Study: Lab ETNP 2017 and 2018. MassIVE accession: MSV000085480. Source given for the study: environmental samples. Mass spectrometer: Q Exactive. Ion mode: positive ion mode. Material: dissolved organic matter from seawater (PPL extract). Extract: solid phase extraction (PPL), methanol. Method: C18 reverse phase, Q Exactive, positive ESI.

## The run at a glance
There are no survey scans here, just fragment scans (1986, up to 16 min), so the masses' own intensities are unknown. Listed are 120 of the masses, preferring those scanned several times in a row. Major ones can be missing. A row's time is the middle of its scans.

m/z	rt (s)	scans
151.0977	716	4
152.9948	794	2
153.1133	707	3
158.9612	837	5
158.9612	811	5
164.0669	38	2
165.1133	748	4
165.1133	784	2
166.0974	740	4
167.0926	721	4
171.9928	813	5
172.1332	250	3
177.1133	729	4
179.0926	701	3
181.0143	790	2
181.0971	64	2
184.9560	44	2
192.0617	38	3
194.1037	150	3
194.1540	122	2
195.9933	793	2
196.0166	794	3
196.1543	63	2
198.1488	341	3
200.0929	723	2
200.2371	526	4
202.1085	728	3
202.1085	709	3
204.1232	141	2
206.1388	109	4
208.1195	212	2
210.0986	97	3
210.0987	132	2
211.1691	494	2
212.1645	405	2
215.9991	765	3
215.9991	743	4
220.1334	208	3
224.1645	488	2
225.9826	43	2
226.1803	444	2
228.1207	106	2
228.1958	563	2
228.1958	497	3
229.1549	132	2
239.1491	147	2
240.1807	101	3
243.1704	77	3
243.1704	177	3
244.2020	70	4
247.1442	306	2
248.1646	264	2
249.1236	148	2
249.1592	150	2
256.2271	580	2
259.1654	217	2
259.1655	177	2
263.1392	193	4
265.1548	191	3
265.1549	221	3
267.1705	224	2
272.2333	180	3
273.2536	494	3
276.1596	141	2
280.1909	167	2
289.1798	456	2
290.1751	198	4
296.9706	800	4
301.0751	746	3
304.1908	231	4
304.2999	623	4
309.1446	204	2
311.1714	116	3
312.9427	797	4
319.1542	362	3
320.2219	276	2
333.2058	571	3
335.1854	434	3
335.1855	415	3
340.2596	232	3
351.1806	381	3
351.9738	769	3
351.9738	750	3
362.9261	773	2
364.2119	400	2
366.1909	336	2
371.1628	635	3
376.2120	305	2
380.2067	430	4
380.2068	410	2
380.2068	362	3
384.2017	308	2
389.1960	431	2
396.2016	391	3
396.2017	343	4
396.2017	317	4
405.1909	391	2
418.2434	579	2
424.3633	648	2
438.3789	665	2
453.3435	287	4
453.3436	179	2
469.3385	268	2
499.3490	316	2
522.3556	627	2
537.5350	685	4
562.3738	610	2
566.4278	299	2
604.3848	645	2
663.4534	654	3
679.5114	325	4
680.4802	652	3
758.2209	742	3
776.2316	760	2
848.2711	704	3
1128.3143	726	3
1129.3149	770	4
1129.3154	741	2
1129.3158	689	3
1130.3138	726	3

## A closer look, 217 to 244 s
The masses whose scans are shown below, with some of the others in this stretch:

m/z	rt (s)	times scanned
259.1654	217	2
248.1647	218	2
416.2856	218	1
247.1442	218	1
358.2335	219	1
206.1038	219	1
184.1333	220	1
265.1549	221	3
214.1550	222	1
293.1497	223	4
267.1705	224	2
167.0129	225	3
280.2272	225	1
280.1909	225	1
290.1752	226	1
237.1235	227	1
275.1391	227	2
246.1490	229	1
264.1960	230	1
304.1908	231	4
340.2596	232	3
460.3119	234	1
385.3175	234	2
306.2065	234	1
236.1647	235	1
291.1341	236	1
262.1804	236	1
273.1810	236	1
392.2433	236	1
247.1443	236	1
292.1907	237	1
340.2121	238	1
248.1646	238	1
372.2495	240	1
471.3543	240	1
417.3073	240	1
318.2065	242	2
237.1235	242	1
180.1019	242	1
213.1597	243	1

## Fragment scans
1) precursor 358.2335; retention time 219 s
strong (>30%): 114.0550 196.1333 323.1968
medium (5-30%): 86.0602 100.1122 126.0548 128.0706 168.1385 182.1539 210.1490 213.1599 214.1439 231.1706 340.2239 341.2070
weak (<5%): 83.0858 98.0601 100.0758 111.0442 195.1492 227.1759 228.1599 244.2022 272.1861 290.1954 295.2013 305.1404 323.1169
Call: C17H32N3O5+; most likely C17H31N3O5 as [M+H]+. No structure assigned. (p = 0.95).
Fragment ions:
341.2070: C17H29N2O5+ (loss of NH3)
340.2239: C17H30N3O4+ (loss of H2O)
323.1968: C17H27N2O4+ (loss of H2O + NH3)
295.2013: C16H27N2O3+ (loss of CH5NO2)
272.1861: C14H26NO4+ (loss of C3H6N2O)
231.1706: C11H23N2O3+
214.1439: C11H20NO3+
213.1599: C11H21N2O2+
210.1490: C12H20NO2+
196.1333: C11H18NO2+
182.1539: C11H20NO+
168.1385: C10H18NO+
128.0706: C6H10NO2+
126.0548: C6H8NO2+
114.0550: C5H8NO2+
111.0442: C6H7O2+
100.1122: C6H14N+
86.0602: C4H8NO+

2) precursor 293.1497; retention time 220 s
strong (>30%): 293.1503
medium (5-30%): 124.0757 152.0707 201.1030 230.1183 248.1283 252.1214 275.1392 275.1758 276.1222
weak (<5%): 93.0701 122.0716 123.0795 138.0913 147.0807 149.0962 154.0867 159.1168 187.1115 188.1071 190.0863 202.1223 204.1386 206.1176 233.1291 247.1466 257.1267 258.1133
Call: C15H21N2O4+; most likely C15H20N2O4 as [M+H]+. No structure assigned. (p = 0.71).
Fragment ions:
293.1503: C15H21N2O4+ (precursor)
276.1222: C15H18NO4+ (loss of NH3)
275.1392: C15H19N2O3+ (loss of H2O)
258.1133: C15H16NO3+ (loss of H2O + NH3)
248.1283: C14H18NO3+ (loss of CH3NO)
233.1291: C13H17N2O2+ (loss of C2H4O2)
230.1183: C14H16NO2+ (loss of CH5NO2)
206.1176: C12H16NO2+ (loss of C3H5NO2)
204.1386: C13H18NO+ (loss of C2H3NO3)
202.1223: C13H16NO+ (loss of C2H5NO3)
201.1030: C12H13N2O+ (loss of C3H8O3)
190.0863: C11H12NO2+
188.1071: C12H14NO+
187.1115: C13H15O+
159.1168: C12H15+
154.0867: C8H12NO2+
152.0707: C8H10NO2+
149.0962: C10H13O+
147.0807: C10H11O+
138.0913: C8H12NO+
124.0757: C7H10NO+
123.0795: C8H11O+
93.0701: C7H9+
Chance of each structure for C15H20N2O4 [M+H]+:
Epiderstatin, CC1CC(C)C(O)=NC1=CC(=O)CC1CC(=O)N=C(O)C1 (10%)
Bripiodionen, CC(C)C1OC(=C2C(=O)C(CC(N)=O)N=C2O)C=CC1C (5%)
not listed (85%)

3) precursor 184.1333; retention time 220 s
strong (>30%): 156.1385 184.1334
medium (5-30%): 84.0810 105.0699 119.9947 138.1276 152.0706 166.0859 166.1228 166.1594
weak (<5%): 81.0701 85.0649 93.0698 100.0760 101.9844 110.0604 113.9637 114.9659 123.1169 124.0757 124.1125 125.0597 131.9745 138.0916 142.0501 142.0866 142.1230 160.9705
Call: Ion formula C10H18NO2+; adduct and structure open. This scan alone may not settle the call. (p = 0.98).
Fragment ions:
184.1334: C10H18NO2+ (precursor)
166.1228: C10H16NO+ (loss of H2O)
156.1385: C9H18NO+ (loss of CO)
138.1276: C9H16N+ (loss of CH2O2)
138.0916: C8H12NO+ (loss of C2H6O)
125.0597: C7H9O2+ (loss of C3H9N)
124.0757: C7H10NO+ (loss of C3H8O)
110.0604: C6H8NO+ (loss of C4H10O)
105.0699: C8H9+
85.0649: C5H9O+ (loss of C5H9NO)
84.0810: C5H10N+

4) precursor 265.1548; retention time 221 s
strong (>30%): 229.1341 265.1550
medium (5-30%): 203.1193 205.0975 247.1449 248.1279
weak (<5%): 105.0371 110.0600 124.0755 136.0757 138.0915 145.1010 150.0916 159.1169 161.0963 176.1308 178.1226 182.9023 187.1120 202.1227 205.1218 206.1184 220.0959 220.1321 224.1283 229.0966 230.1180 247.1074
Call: Ion formula C14H21N2O3+; adduct and structure open. (p = 0.98).
Fragment ions:
265.1550: C14H21N2O3+ (precursor)
248.1279: C14H18NO3+ (loss of NH3)
247.1449: C14H19N2O2+ (loss of H2O)
230.1180: C14H16NO2+ (loss of H2O + NH3)
229.1341: C14H17N2O+ (loss of 2 H2O)
224.1283: C12H18NO3+ (loss of C2H3N)
220.0959: C12H14NO3+ (loss of C2H7N)
206.1184: C12H16NO2+ (loss of C2H5NO)
205.0975: C11H13N2O2+ (loss of C3H8O)
202.1227: C13H16NO+ (loss of CH5NO2)
187.1120: C13H15O+ (loss of CH6N2O2)
178.1226: C11H16NO+ (loss of C3H5NO2)
161.0963: C11H13O+
159.1169: C12H15+
150.0916: C9H12NO+
145.1010: C11H13+
138.0915: C8H12NO+
136.0757: C8H10NO+
124.0755: C7H10NO+
110.0600: C6H8NO+

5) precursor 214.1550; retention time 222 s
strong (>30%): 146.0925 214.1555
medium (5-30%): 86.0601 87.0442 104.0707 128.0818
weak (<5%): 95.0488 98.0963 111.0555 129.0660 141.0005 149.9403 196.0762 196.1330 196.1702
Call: C10H20N3O2+; most likely C10H19N3O2 as [M+H]+. No structure assigned. (p = 0.98).
Fragment ions:
214.1555: C10H20N3O2+ (precursor)
146.0925: C5H12N3O2+ (loss of C5H8)
128.0818: C5H10N3O+ (loss of C5H10O)
104.0707: C4H10NO2+
87.0442: C4H7O2+
86.0601: C4H8NO+
Chance of each structure for C10H19N3O2 [M+H]+:
CC(C)=CCNC(N)=NCCCC(=O)O (21%)
N-(3-carboxypropyl)-N-(3-methyl-2-butenyl) guanidine, CC(C)=CCN(CCCC(=O)O)C(=N)N (10%)
CC(C)=CCOC(=O)CCCN=C(N)N (in silico) (6%)
not listed (63%)

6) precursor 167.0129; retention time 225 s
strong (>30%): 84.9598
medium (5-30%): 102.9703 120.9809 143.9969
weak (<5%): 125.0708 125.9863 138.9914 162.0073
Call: Likely inorganic or metal-containing ion. (p = 0.80)

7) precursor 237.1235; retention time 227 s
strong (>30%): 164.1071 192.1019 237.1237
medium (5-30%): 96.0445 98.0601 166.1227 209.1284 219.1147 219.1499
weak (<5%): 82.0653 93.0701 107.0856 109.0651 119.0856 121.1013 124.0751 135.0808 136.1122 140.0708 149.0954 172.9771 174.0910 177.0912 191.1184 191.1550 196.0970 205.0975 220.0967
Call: Ion formula C12H17N2O3+; adduct and structure open. (p = 1.00).
Fragment ions:
237.1237: C12H17N2O3+ (precursor)
220.0967: C12H14NO3+ (loss of NH3)
209.1284: C11H17N2O2+ (loss of CO)
205.0975: C11H13N2O2+ (loss of CH4O)
192.1019: C11H14NO2+ (loss of CH3NO)
191.1184: C11H15N2O+ (loss of CH2O2)
177.0912: C11H13O2+ (loss of CH4N2O)
174.0910: C11H12NO+ (loss of CH5NO2)
166.1227: C10H16NO+ (loss of C2HNO2)
164.1071: C10H14NO+ (loss of C2H3NO2)
140.0708: C7H10NO2+ (loss of C5H7NO)
136.1122: C9H14N+
124.0751: C7H10NO+
121.1013: C9H13+
107.0856: C8H11+
98.0601: C5H8NO+
96.0445: C5H6NO+

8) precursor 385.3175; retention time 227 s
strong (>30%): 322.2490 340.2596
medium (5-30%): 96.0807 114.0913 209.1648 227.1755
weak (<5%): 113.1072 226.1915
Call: Candidate ion formulas, none certain: C20H41N4O3+, score 0.80. If right, neutral C20H40N4O3, [M+H]+. If C20H41N4O3+: assigned ions: 340.2596 C18H34N3O3+, 322.2490 C18H32N3O2+, 227.1755 C12H23N2O2+, 209.1648 C12H21N2O+, 114.0913 C6H12NO+, 96.0807 C6H10N+. Precursor loses C2H7N to 340.2596.

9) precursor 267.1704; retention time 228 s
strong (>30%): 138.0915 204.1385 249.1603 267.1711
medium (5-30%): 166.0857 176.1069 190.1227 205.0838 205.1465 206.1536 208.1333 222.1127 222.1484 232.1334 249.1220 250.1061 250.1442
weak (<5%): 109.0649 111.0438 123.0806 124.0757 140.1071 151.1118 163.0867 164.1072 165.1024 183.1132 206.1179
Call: Ion formula C14H23N2O3+; adduct and structure open. (p = 1.00).
Fragment ions:
267.1711: C14H23N2O3+ (precursor)
250.1442: C14H20NO3+ (loss of NH3)
249.1603: C14H21N2O2+ (loss of H2O)
232.1334: C14H18NO2+ (loss of H2O + NH3)
222.1484: C13H20NO2+ (loss of CH3NO)
222.1127: C12H16NO3+ (loss of C2H7N)
208.1333: C12H18NO2+ (loss of C2H5NO)
206.1536: C13H20NO+ (loss of CH3NO2)
206.1179: C12H16NO2+ (loss of C2H7NO)
205.1465: C13H19NO+•
204.1385: C13H18NO+ (loss of CH5NO2)
190.1227: C12H16NO+ (loss of C2H7NO2)
176.1069: C11H14NO+ (loss of C3H9NO2)
166.0857: C9H12NO2+
138.0915: C8H12NO+
124.0757: C7H10NO+

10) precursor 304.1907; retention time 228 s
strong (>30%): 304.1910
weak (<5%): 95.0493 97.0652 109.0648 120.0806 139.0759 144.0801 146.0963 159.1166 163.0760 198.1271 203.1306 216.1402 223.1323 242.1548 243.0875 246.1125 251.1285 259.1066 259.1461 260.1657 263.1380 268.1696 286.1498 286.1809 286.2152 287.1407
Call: Best ion formula, uncertain: C18H26NO3+. (p = 0.89).
Fragment ions:
304.1910: C18H26NO3+ (precursor)
286.1809: C18H24NO2+ (loss of H2O)
268.1696: C18H22NO+ (loss of 2 H2O)
246.1125: C14H16NO3+ (loss of C4H10)
242.1548: C16H20NO+ (loss of C2H6O2)
223.1323: C13H19O3+ (loss of C5H7N)
203.1306: C13H17NO+•
198.1271: C14H16N+
163.0760: C10H11O2+
159.1166: C12H15+
146.0963: C10H12N+
144.0801: C10H10N+
139.0759: C8H11O2+
120.0806: C8H10N+
109.0648: C7H9O+
97.0652: C6H9O+
95.0493: C6H7O+

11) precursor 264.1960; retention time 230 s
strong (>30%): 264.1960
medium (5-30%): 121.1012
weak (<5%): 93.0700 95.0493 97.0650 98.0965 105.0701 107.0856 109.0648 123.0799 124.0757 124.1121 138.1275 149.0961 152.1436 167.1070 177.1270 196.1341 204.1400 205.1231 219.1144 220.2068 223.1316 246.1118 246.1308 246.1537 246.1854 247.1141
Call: Ion formula C16H26NO2+; adduct and structure open. (p = 1.00).
Fragment ions:
264.1960: C16H26NO2+ (precursor)
246.1854: C16H24NO+ (loss of H2O)
220.2068: C15H26N+ (loss of CO2)
205.1231: C13H17O2+ (loss of C3H9N)
196.1341: C11H18NO2+ (loss of C5H8)
177.1270: C12H17O+ (loss of C4H9NO)
167.1070: C10H15O2+ (loss of C6H11N)
152.1436: C10H18N+
149.0961: C10H13O+
138.1275: C9H16N+
124.1121: C8H14N+
124.0757: C7H10NO+
123.0799: C8H11O+
121.1012: C9H13+
109.0648: C7H9O+
107.0856: C8H11+
105.0701: C8H9+
98.0965: C6H12N+
97.0650: C6H9O+
95.0493: C6H7O+
93.0700: C7H9+

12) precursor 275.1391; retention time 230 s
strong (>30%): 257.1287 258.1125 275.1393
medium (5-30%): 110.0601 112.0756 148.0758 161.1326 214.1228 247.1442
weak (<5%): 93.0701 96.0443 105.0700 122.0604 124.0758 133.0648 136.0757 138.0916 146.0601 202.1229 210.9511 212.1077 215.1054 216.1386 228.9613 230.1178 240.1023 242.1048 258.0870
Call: Ion formula C15H19N2O3+; adduct and structure open. (p = 0.99).
Fragment ions:
275.1393: C15H19N2O3+ (precursor)
258.1125: C15H16NO3+ (loss of NH3)
257.1287: C15H17N2O2+ (loss of H2O)
247.1442: C14H19N2O2+ (loss of CO)
240.1023: C15H14NO2+ (loss of H2O + NH3)
230.1178: C14H16NO2+ (loss of CH3NO)
214.1228: C14H16NO+ (loss of CH3NO2)
212.1077: C14H14NO+ (loss of CH5NO2)
202.1229: C13H16NO+ (loss of C2H3NO2)
161.1326: C12H17+
148.0758: C9H10NO+
146.0601: C9H8NO+
136.0757: C8H10NO+
122.0604: C7H8NO+
112.0756: C6H10NO+
110.0601: C6H8NO+
105.0700: C8H9+

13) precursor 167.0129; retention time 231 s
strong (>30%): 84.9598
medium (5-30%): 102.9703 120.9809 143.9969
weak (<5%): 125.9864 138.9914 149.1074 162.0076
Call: Likely inorganic or metal-containing ion. (p = 0.80)

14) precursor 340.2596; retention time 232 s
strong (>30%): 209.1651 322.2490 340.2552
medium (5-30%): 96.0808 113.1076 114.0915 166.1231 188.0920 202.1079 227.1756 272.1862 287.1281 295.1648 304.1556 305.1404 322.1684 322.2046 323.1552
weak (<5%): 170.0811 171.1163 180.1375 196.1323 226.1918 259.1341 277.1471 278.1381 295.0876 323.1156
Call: Candidate ion formulas, none certain: C18H34N3O3+, score 0.91. If right, neutral C18H33N3O3, [M+H]+. If C18H34N3O3+: assigned ions: 322.2490 C18H32N3O2+, 227.1756 C12H23N2O2+, 226.1918 C12H24N3O+, 209.1651 C12H21N2O+, 196.1323 C11H18NO2+, 180.1375 C11H18NO+, 171.1163 C13H15+, 170.0811 C8H12NO3+, 166.1231 C10H16NO+, 114.0915 C6H12NO+, 113.1076 C6H13N2+, 96.0808 C6H10N+. Precursor loses H2O to 322.2490.

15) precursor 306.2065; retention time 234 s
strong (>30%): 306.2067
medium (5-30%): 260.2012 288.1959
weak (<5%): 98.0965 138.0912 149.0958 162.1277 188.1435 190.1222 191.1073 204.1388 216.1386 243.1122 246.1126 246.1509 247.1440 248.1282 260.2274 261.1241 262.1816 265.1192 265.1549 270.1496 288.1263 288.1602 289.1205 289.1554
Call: C18H28NO3+; most likely C18H27NO3 as [M+H]+. No structure assigned. (p = 0.87).
Fragment ions:
306.2067: C18H28NO3+ (precursor)
288.1959: C18H26NO2+ (loss of H2O)
260.2012: C17H26NO+ (loss of CH2O2)
248.1282: C14H18NO3+ (loss of C4H10)
216.1386: C14H18NO+ (loss of C4H10O2)
204.1388: C13H18NO+
191.1073: C12H15O2+
190.1222: C12H16NO+
188.1435: C13H18N+
162.1277: C11H16N+
149.0958: C10H13O+
138.0912: C8H12NO+
98.0965: C6H12N+

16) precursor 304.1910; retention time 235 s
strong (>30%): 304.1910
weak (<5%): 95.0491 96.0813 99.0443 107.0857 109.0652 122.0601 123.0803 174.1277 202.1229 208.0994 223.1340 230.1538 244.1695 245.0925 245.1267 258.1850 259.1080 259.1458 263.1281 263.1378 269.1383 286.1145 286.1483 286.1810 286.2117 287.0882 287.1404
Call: Best ion formula, uncertain: C18H26NO3+.

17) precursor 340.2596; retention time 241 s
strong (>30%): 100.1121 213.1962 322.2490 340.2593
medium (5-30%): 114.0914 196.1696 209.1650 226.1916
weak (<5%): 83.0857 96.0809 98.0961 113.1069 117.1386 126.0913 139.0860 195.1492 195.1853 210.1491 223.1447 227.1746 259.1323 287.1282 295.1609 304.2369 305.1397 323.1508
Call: Ion formula C18H34N3O3+; adduct and structure open. (p = 0.97). Class: Lactams.
Fragment ions:
340.2593: C18H34N3O3+ (precursor)
322.2490: C18H32N3O2+ (loss of H2O)
226.1916: C12H24N3O+
223.1447: C12H19N2O2+
213.1962: C12H25N2O+
210.1491: C12H20NO2+
209.1650: C12H21N2O+
196.1696: C12H22NO+
126.0913: C7H12NO+
114.0914: C6H12NO+
100.1121: C6H14N+

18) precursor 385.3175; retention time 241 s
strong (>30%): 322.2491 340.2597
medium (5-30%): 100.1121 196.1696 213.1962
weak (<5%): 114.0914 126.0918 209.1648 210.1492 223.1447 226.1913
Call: Candidate ion formulas, none certain: C20H41N4O3+, score 0.82. If right, neutral C20H40N4O3, [M+H]+. If C20H41N4O3+: assigned ions: 340.2597 C18H34N3O3+, 322.2491 C18H32N3O2+, 213.1962 C12H25N2O+, 209.1648 C12H21N2O+, 196.1696 C12H22NO+, 100.1121 C6H14N+. Precursor loses C2H7N to 340.2597.

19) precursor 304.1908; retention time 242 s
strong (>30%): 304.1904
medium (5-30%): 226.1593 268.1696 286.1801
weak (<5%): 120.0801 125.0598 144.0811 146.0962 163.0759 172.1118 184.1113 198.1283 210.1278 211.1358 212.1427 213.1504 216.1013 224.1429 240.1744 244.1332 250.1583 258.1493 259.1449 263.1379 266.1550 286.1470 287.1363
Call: Ion formula C18H26NO3+; adduct and structure open. (p = 0.99).
Fragment ions:
304.1904: C18H26NO3+ (precursor)
286.1801: C18H24NO2+ (loss of H2O)
268.1696: C18H22NO+ (loss of 2 H2O)
258.1493: C16H20NO2+ (loss of C2H6O)
250.1583: C18H20N+ (loss of 3 H2O)
244.1332: C15H18NO2+ (loss of C3H8O)
240.1744: C17H22N+ (loss of CH2O2 + H2O)
226.1593: C16H20N+ (loss of C2H6O3)
224.1429: C16H18N+
216.1013: C13H14NO2+ (loss of C5H12O)
213.1504: C15H19N+•
212.1427: C15H18N+ (loss of C3H8O3)
210.1278: C15H16N+
198.1283: C14H16N+
184.1113: C13H14N+
172.1118: C12H14N+
163.0759: C10H11O2+
146.0962: C10H12N+
144.0811: C10H10N+
125.0598: C7H9O2+
120.0801: C8H10N+

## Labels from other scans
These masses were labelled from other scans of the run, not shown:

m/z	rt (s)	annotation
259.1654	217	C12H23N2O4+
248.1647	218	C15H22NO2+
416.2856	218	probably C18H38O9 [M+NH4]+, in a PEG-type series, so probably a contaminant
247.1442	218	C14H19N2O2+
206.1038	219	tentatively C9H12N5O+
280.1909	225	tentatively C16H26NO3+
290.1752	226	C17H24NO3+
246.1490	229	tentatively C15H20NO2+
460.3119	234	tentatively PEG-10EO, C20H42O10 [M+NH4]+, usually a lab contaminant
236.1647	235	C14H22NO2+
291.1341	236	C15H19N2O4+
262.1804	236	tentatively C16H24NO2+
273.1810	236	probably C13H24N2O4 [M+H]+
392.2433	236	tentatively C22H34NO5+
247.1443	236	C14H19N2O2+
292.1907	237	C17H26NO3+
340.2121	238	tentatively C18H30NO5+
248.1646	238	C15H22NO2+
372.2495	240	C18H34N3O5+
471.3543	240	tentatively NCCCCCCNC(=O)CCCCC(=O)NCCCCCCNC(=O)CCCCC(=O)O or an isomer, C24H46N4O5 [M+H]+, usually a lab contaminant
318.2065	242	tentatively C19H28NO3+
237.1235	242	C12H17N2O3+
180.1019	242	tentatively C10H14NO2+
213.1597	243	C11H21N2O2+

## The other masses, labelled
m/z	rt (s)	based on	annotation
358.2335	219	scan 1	probably C17H31N3O5 [M+H]+
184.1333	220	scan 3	probably C10H18NO2+
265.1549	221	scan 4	C14H21N2O3+
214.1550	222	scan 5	probably C10H19N3O2 [M+H]+
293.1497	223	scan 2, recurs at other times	probably C15H20N2O4 [M+H]+ (perhaps background, or a peak's tail)
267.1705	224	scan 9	C14H23N2O3+
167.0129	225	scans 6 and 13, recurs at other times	probably an inorganic or metal-containing ion (perhaps background, or a peak's tail)
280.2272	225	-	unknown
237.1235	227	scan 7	C12H17N2O3+
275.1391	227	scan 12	C15H19N2O3+
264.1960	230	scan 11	C16H26NO2+
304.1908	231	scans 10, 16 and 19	tentatively C18H26NO3+
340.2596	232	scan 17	C18H34N3O3+
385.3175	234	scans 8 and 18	unknown
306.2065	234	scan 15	probably C18H27NO3 [M+H]+
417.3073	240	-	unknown